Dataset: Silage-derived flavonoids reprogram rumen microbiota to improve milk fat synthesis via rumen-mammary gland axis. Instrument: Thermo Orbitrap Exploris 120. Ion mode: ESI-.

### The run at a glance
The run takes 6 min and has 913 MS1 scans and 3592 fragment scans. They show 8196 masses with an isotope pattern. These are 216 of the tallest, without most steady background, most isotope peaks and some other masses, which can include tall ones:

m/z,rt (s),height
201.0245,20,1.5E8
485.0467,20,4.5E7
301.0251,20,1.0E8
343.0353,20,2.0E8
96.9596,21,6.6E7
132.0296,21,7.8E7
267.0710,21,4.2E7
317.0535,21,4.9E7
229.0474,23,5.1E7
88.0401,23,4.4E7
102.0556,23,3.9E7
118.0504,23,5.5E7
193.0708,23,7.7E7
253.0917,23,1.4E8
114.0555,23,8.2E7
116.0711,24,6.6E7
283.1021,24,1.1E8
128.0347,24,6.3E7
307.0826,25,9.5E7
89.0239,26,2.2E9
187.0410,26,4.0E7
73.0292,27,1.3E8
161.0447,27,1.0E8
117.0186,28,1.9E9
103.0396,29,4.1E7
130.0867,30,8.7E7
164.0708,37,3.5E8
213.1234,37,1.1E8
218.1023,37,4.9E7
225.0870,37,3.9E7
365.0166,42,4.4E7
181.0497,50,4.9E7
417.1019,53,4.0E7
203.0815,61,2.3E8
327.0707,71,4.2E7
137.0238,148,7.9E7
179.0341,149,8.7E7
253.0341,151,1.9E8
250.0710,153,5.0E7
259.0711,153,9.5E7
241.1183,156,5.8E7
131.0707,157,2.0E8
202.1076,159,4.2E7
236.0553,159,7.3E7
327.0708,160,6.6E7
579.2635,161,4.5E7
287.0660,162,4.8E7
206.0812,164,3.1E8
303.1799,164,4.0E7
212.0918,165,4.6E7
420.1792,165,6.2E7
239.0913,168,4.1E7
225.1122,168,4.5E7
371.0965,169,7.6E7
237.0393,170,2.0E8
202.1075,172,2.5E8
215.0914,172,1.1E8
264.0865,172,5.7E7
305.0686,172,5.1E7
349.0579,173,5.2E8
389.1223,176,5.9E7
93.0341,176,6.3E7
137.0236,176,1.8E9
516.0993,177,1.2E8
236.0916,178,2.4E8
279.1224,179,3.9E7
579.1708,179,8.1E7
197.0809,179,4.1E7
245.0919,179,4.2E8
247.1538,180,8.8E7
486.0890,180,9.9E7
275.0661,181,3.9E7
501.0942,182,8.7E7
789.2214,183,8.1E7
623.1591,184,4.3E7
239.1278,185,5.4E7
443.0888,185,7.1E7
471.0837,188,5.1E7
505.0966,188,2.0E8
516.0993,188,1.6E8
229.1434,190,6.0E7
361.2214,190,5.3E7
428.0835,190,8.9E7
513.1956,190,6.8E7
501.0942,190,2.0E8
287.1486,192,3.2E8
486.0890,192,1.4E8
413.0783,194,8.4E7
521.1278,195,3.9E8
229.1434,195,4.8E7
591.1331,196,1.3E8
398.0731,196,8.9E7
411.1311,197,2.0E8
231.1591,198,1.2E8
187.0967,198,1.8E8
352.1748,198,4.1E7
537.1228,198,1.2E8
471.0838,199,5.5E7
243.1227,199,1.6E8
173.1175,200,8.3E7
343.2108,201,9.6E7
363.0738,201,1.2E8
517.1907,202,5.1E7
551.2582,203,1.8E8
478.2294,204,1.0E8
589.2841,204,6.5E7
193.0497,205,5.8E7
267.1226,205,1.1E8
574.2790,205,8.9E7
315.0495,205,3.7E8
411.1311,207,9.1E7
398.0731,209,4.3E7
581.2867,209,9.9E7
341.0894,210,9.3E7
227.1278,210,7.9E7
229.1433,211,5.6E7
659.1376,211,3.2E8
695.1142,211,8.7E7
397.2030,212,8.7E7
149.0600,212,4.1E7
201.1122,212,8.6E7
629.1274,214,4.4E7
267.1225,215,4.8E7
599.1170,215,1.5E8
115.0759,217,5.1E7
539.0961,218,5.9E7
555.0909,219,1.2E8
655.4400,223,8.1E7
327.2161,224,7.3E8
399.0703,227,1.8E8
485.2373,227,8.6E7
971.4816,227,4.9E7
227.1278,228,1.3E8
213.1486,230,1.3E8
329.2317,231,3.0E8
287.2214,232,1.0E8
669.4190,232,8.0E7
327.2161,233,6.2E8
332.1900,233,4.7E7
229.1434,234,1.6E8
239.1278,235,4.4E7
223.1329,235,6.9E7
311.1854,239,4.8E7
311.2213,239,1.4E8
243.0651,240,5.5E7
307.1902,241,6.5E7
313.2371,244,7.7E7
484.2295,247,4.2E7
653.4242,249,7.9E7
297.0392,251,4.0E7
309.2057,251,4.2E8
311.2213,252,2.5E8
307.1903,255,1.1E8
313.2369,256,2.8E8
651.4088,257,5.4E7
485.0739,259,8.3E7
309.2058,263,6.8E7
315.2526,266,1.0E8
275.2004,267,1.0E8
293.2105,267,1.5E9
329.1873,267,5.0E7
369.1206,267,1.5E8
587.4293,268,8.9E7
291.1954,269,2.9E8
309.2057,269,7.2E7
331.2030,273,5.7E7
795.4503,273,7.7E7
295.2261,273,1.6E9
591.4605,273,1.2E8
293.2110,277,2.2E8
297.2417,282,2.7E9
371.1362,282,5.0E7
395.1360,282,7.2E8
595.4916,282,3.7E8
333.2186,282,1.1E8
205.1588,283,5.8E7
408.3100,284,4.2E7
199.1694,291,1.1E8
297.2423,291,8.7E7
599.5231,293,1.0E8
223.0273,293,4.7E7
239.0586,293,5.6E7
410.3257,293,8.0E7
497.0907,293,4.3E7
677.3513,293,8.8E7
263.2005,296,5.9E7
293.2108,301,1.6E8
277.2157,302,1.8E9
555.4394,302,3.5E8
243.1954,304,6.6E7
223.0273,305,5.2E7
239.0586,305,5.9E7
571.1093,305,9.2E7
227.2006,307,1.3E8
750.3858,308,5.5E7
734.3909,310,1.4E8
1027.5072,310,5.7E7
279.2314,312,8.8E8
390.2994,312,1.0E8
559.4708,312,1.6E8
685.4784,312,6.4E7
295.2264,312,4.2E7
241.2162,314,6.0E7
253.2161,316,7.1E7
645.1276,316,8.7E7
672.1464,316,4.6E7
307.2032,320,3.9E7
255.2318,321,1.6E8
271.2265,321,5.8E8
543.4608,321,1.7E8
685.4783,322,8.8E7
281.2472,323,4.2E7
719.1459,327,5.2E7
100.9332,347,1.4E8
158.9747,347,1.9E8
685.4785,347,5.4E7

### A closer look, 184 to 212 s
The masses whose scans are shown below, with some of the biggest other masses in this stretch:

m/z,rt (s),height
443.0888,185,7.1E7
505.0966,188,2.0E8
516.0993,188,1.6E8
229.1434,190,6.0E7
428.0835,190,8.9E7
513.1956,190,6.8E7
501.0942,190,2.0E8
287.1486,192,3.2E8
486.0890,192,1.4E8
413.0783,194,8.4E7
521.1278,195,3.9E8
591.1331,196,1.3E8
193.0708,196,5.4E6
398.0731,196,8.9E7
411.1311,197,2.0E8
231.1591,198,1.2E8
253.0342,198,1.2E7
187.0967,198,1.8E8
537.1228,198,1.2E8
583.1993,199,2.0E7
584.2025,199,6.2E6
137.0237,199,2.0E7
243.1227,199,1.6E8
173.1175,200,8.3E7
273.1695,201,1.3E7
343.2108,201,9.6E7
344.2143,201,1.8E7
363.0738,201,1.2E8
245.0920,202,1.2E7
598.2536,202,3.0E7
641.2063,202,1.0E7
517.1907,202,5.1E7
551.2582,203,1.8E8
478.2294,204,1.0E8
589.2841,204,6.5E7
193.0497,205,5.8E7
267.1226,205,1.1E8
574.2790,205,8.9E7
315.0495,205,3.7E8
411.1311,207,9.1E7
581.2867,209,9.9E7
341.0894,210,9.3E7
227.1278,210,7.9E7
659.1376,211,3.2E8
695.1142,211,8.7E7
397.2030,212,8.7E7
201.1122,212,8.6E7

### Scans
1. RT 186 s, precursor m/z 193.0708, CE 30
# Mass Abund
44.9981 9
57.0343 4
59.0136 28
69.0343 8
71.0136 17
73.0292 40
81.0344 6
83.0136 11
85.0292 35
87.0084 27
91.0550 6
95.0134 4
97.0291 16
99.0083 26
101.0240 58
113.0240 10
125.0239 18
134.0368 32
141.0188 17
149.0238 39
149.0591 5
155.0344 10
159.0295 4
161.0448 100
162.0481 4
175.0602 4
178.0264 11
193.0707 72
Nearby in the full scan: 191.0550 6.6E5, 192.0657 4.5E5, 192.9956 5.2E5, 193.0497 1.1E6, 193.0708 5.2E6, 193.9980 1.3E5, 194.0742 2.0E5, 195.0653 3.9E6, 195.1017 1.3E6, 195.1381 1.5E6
Likely Quebrachitol, COC1C(O)C(O)C(O)C(O)C1O or a close isomer (C7H14O6, [M-H]-). Likely class: Organooxygen compounds.
Annotated peaks: 44.9981: CHO2-; 57.0343: C3H5O-; 59.0136: C2H3O2-; 69.0343: C4H5O-; 71.0136: C3H3O2-; 73.0292: C3H5O2-; 81.0344: C5H5O-; 83.0136: C4H3O2-; 85.0292: C4H5O2-; 87.0084: C3H3O3-; 95.0134: C5H3O2-; 97.0291: C5H5O2-; 99.0083: C4H3O3-; 101.0240: C4H5O3- (C3H8O3 lost); 113.0240: C5H5O3-; 125.0239: C6H5O3-; 141.0188: C6H5O4-; 159.0295: C6H7O5-; 161.0448: C6H9O5- (CH4O lost); 175.0602: C7H11O5- (H2O lost); 193.0707: C7H13O6- (precursor)

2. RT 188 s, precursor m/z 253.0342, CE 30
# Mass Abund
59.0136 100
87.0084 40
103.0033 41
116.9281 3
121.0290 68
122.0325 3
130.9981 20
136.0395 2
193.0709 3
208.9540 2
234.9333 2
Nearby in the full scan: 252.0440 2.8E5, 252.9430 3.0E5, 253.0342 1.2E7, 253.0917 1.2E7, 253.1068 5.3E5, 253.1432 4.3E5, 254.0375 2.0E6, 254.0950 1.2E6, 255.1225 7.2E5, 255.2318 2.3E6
Tentatively Benzoyl meso-tartaric acid, O=C(OC(C(=O)O)C(O)C(=O)O)c1ccccc1 (C11H10O7, [M-H]-). Likely class: Benzene and substituted derivatives. The spectrum may be mixed.
Structure candidates for C11H10O7 [M-H]-, most likely first: Benzoyl meso-tartaric acid, O=C(OC(C(=O)O)C(O)C(=O)O)c1ccccc1 (67%); 4-benzoyloxy-2,3-dihydroxy-4-oxobutanoic acid, O=C(OC(=O)C(O)C(O)C(=O)O)c1ccccc1 (8%); none of these (25%)
Annotated peaks: 59.0136: C2H3O2-; 87.0084: C3H3O3-; 103.0033: C3H3O4-; 121.0290: C7H5O2-; 130.9981: C4H3O5-

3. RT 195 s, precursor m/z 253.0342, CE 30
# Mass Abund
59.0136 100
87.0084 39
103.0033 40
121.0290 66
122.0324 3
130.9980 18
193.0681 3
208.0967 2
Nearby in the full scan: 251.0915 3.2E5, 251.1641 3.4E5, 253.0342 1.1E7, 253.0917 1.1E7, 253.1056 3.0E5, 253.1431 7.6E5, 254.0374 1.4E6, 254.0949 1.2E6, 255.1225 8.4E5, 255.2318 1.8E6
Tentatively Benzoyl meso-tartaric acid, O=C(OC(C(=O)O)C(O)C(=O)O)c1ccccc1 (C11H10O7, [M-H]-). The spectrum may be mixed.
Structure candidates for C11H10O7 [M-H]-, most likely first: Benzoyl meso-tartaric acid, O=C(OC(C(=O)O)C(O)C(=O)O)c1ccccc1 (67%); 4-benzoyloxy-2,3-dihydroxy-4-oxobutanoic acid, O=C(OC(=O)C(O)C(O)C(=O)O)c1ccccc1 (8%); none of these (25%)
Annotated peaks: 59.0136: C2H3O2-; 87.0084: C3H3O3-; 103.0033: C3H3O4-; 121.0290: C7H5O2-; 130.9980: C4H3O5-

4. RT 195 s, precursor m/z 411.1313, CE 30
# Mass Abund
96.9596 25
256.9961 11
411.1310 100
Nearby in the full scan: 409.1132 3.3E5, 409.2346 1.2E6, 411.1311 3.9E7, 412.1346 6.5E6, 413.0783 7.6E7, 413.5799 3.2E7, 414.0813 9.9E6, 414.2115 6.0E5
C16H27O10S-; most likely C16H28O10S as [M-H]-. No structure assigned.
Annotated peaks: 96.9596: HO4S-; 256.9961: C6H9O9S-; 411.1310: C16H27O10S- (precursor)

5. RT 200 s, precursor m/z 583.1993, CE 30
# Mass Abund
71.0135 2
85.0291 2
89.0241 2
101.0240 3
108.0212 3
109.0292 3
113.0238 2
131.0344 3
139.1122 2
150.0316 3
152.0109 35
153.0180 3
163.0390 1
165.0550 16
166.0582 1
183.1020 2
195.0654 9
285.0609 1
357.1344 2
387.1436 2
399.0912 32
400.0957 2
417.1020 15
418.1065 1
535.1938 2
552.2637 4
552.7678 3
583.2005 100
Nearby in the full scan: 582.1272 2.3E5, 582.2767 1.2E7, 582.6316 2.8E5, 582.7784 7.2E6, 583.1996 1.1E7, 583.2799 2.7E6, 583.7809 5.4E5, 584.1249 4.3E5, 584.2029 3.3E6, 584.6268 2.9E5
By mass alone: 131.0344 C5H7O4-, 113.0238 C5H5O3-, 109.0292 C6H5O2-, 101.0240 C4H5O3-, 89.0241 C3H5O3-, 85.0291 C4H5O2-, 71.0135 C3H3O2-. Candidate ion formulas, none certain: C27H35O14-, score 0.37.

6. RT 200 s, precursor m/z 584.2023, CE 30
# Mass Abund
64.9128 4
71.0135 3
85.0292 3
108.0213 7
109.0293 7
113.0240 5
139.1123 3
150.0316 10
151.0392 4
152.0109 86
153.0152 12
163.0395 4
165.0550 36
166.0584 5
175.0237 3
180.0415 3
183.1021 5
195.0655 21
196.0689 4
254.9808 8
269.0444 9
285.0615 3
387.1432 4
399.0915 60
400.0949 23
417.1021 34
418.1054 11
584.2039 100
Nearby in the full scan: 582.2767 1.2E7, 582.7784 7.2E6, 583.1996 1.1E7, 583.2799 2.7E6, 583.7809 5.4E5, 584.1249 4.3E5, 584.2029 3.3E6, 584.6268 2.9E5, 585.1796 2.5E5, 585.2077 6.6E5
By mass alone: 113.0240 C5H5O3-, 109.0293 C6H5O2-.

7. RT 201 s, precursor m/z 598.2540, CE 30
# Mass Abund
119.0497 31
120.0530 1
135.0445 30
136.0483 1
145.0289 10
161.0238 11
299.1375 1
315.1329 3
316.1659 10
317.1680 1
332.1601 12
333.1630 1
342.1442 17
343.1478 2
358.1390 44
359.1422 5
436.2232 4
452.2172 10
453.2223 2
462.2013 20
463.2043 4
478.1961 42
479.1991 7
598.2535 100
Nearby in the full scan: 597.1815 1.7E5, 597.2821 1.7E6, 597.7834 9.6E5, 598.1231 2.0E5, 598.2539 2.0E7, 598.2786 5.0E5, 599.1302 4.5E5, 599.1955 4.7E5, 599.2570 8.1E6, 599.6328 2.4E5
Candidate ion formulas, none certain: C34H36N3O7-, score 0.11.

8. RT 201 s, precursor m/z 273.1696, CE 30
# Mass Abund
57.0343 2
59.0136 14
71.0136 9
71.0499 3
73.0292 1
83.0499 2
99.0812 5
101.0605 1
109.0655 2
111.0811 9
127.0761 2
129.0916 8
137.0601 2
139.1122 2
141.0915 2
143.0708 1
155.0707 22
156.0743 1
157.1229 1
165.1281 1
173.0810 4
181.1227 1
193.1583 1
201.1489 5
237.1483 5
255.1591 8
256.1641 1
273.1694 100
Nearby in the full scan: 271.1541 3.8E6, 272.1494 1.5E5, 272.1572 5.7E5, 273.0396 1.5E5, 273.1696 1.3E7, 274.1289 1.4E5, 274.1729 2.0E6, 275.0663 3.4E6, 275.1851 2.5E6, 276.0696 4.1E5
Tentatively the lipid FA 14:1;O3 (C14H26O5, [M-H]-).
Annotated peaks: 57.0343: C3H5O-; 59.0136: C2H3O2-; 71.0136: C3H3O2-; 71.0499: C4H7O-; 73.0292: C3H5O2-; 83.0499: C5H7O-; 99.0812: C6H11O-; 101.0605: C5H9O2-; 109.0655: C7H9O-; 111.0811: C7H11O-; 127.0761: C7H11O2-; 129.0916: C7H13O2-; 137.0601: C8H9O2-; 139.1122: C9H15O-; 141.0915: C8H13O2-; 143.0708: C7H11O3-; 155.0707: C8H11O3-; 157.1229: C9H17O2-; 165.1281: C11H17O-; 173.0810: C8H13O4-; 181.1227: C11H17O2- (C3H8O3 lost); 193.1583: C13H21O- (CH4O4 lost); 201.1489: C11H21O3- (C3H4O2 lost); 237.1483: C14H21O3- (2 H2O lost); 255.1591: C14H23O4- (H2O lost); 273.1694: C14H25O5- (precursor)

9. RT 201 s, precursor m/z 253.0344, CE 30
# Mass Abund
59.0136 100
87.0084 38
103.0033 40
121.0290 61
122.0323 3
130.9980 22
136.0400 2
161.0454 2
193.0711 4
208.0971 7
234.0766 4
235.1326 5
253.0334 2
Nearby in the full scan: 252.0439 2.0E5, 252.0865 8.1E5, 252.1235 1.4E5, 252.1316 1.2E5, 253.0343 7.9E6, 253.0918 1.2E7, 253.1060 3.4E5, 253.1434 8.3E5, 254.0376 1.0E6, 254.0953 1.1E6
The ion is C11H9O7-.
Annotated peaks: 59.0136: C2H3O2-; 87.0084: C3H3O3-; 103.0033: C3H3O4-; 121.0290: C7H5O2-; 130.9980: C4H3O5-; 253.0334: C11H9O7- (precursor)

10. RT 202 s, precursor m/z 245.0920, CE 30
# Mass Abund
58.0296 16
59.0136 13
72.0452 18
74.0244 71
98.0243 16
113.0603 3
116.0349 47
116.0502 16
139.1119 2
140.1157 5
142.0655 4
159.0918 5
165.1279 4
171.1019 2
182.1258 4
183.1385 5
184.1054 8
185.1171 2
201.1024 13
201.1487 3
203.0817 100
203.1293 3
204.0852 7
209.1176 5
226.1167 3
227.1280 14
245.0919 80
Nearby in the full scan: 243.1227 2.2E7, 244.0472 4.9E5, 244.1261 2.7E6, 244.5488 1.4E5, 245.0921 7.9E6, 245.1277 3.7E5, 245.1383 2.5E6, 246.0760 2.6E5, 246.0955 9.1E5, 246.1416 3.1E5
[M-H]- of C13H14N2O3. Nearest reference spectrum N-Acetyltryptophan, c1[nH]c2ccccc2c1CC(N=C(C)O)C(=O)O; the fit is partial, so an isomer is as likely.
Annotated peaks: 58.0296: C2H4NO-; 72.0452: C3H6NO-; 74.0244: C2H4NO2-; 98.0243: C4H4NO2-; 116.0349: C4H6NO3-; 116.0502: C8H6N-; 142.0655: C10H8N-; 159.0918: C10H11N2- (C3H2O3 lost); 201.1024: C12H13N2O- (CO2 lost); 203.0817: C11H11N2O2- (C2H2O lost); 245.0919: C13H13N2O3- (precursor)

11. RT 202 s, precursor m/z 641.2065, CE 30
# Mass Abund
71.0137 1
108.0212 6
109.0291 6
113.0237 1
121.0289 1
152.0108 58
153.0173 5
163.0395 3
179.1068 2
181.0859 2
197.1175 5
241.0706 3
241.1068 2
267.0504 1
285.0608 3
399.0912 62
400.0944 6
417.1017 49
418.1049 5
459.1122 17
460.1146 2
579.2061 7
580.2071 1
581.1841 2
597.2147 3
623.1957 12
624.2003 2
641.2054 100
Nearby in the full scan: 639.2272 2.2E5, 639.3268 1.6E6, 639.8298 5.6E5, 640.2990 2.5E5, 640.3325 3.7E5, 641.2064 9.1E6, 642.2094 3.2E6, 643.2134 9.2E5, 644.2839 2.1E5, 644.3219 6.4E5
C29H37O16-; most likely C29H38O16 as [M-H]-. No structure assigned.
Annotated peaks: 109.0291: C6H5O2-; 152.0108: C7H4O4-•; 163.0395: C9H7O3-; 197.1175: C11H17O3-; 241.0706: C11H13O6-; 285.0608: C12H13O8-; 399.0912: C17H19O11-; 417.1017: C17H21O12-; 459.1122: C19H23O13-; 579.2061: C28H35O13- (CH2O3 lost); 597.2147: C28H37O14- (CO2 lost); 623.1957: C29H35O15- (H2O lost); 641.2054: C29H37O16- (precursor)

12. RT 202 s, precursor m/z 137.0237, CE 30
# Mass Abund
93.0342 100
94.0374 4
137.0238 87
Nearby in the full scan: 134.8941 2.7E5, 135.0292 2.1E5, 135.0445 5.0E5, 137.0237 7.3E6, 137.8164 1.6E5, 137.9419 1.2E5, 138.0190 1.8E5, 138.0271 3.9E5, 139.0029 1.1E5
The ion is C7H5O3-. Possibly formed in the source.
Annotated peaks: 93.0342: C6H5O- (CO2 lost); 137.0238: C7H5O3- (precursor)

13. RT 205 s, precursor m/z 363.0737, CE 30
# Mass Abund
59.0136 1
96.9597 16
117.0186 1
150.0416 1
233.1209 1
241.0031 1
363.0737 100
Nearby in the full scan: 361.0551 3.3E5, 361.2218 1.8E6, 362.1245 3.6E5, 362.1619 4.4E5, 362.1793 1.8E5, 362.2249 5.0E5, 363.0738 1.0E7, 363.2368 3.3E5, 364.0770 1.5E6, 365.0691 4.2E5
C14H19O9S-; most likely C14H20O9S as [M-H]-. No structure assigned.
Annotated peaks: 59.0136: C2H3O2-; 96.9597: HO4S-; 117.0186: C4H5O4-; 363.0737: C14H19O9S- (precursor)

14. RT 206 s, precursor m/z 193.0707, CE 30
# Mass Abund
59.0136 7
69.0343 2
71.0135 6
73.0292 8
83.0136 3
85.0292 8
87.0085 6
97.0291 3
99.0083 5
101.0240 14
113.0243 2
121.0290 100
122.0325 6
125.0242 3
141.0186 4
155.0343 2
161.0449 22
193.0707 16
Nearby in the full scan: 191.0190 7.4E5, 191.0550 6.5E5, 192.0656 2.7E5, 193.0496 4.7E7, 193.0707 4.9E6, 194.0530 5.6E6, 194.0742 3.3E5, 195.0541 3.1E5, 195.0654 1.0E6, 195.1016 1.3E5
Likely Quebrachitol, COC1C(O)C(O)C(O)C(O)C1O or a close isomer (C7H14O6, [M-H]-). The spectrum may be mixed.
Structure candidates for C7H14O6 [M-H]-, most likely first: Quebrachitol, COC1C(O)C(O)C(O)C(O)C1O (32%); none of these (68%)
Annotated peaks: 59.0136: C2H3O2-; 71.0135: C3H3O2-; 73.0292: C3H5O2-; 85.0292: C4H5O2-; 87.0085: C3H3O3-; 99.0083: C4H3O3-; 101.0240: C4H5O3- (C3H8O3 lost); 121.0290: C7H5O2-; 161.0449: C6H9O5- (CH4O lost); 193.0707: C7H13O6- (precursor)

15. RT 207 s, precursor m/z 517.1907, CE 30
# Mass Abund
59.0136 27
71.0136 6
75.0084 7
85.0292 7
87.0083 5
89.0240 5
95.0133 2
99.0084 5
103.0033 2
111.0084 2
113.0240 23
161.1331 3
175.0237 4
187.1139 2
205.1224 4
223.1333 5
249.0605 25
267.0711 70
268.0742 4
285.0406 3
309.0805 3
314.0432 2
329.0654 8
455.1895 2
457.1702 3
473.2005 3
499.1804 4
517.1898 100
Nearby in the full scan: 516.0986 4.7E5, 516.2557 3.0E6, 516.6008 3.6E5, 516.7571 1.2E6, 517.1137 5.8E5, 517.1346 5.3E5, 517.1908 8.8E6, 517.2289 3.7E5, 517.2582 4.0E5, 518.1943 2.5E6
The ion is C23H33O13-.
Annotated peaks: 59.0136: C2H3O2-; 71.0136: C3H3O2-; 75.0084: C2H3O3-; 85.0292: C4H5O2-; 87.0083: C3H3O3-; 89.0240: C3H5O3-; 99.0084: C4H3O3-; 113.0240: C5H5O3-; 175.0237: C6H7O6-; 205.1224: C13H17O2-; 223.1333: C13H19O3-; 249.0605: C9H13O8-; 267.0711: C9H15O9-; 457.1702: C21H29O11- (C2H4O2 lost); 473.2005: C22H33O11- (CO2 lost); 499.1804: C23H31O12- (H2O lost); 517.1898: C23H33O13- (precursor)

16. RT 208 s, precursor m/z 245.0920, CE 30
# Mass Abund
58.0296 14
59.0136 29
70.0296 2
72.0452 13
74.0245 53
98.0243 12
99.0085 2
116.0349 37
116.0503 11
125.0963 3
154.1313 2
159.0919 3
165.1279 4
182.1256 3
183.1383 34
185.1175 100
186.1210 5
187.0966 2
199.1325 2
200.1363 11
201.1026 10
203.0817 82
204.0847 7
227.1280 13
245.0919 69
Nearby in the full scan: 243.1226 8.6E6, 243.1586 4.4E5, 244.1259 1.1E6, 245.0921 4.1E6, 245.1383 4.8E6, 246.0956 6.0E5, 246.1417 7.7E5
The ion is C13H13N2O3-. Likely class: Carboxylic acids and derivatives. The spectrum may be mixed.
Annotated peaks: 58.0296: C2H4NO-; 59.0136: C2H3O2-; 72.0452: C3H6NO-; 74.0245: C2H4NO2-; 98.0243: C4H4NO2-; 116.0349: C4H6NO3-; 116.0503: C8H6N-; 201.1026: C12H13N2O- (CO2 lost); 203.0817: C11H11N2O2- (C2H2O lost); 245.0919: C13H13N2O3- (precursor)

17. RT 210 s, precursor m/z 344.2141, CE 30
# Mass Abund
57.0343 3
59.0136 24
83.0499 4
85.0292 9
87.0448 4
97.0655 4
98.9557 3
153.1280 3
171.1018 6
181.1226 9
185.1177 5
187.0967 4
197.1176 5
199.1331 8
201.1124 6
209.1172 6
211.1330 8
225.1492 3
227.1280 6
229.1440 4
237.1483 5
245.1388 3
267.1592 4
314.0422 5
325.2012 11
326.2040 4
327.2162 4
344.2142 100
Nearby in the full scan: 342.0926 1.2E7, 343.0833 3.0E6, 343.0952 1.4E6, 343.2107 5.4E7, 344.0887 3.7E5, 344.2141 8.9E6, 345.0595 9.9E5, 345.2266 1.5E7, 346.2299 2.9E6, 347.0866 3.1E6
C18H31O6-; most likely C18H32O6 as [M-H]-. No structure assigned. What was isolated is the M+1 isotope of that ion.

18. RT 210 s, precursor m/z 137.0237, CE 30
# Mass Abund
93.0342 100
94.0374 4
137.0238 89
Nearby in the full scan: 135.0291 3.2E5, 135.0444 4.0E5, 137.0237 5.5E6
Tentatively Salicylic acid, O=C(O)c1ccccc1O (C7H6O3, [M-H]-).
Structure candidates for C7H6O3 [M-H]-, most likely first: Salicylic acid, O=C(O)c1ccccc1O (52%); 4-Hydroxybenzoic acid, O=C(O)c1ccc(O)cc1 (18%); O=C(O)C1=CC(=CO)C=C1 (5%); none of these (25%)
Annotated peaks: 93.0342: C6H5O- (CO2 lost); 137.0238: C7H5O3- (precursor)

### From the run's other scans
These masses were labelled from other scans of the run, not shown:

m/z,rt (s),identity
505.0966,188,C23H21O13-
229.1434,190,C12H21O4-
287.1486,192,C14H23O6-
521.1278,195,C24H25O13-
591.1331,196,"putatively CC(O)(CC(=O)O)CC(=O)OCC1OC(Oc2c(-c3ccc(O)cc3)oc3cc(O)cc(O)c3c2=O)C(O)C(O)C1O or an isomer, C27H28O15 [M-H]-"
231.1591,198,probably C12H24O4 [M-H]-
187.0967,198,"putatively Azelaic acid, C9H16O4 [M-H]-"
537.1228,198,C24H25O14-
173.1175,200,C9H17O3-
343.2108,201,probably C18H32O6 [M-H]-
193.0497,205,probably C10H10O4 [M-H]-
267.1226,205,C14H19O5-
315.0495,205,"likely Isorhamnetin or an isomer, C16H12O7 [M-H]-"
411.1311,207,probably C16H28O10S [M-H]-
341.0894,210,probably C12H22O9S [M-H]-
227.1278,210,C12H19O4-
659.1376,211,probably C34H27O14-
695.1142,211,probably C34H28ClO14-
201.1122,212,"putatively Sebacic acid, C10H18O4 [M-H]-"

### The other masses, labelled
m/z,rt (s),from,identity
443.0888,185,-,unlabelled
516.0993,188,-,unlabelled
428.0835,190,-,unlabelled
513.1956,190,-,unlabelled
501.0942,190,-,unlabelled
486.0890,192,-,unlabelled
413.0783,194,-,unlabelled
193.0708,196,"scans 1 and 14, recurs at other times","likely Quebrachitol or an isomer, C7H14O6 [M-H]- (perhaps background, or a peak's tail)"
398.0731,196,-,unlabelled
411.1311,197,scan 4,probably C16H28O10S [M-H]-
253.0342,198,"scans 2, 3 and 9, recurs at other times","tentatively Benzoyl meso-tartaric acid, C11H10O7 [M-H]- (the spectrum may be mixed) (perhaps background, or a peak's tail)"
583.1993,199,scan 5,unlabelled
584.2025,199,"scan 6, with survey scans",probably an isotope peak of 583.1993
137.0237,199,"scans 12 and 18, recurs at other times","tentatively Salicylic acid, C7H6O3 [M-H]- (perhaps background, or a peak's tail)"
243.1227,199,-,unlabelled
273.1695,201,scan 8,"tentatively FA 14:1;O3, C14H26O5 [M-H]-"
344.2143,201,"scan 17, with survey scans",probably an isotope peak of 343.2108
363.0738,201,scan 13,probably C14H20O9S [M-H]-
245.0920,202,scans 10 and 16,"tentatively N-Acetyltryptophan or an isomer, C13H14N2O3 [M-H]-"
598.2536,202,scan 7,unlabelled
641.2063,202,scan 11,probably C29H38O16 [M-H]-
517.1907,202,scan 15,C23H33O13-
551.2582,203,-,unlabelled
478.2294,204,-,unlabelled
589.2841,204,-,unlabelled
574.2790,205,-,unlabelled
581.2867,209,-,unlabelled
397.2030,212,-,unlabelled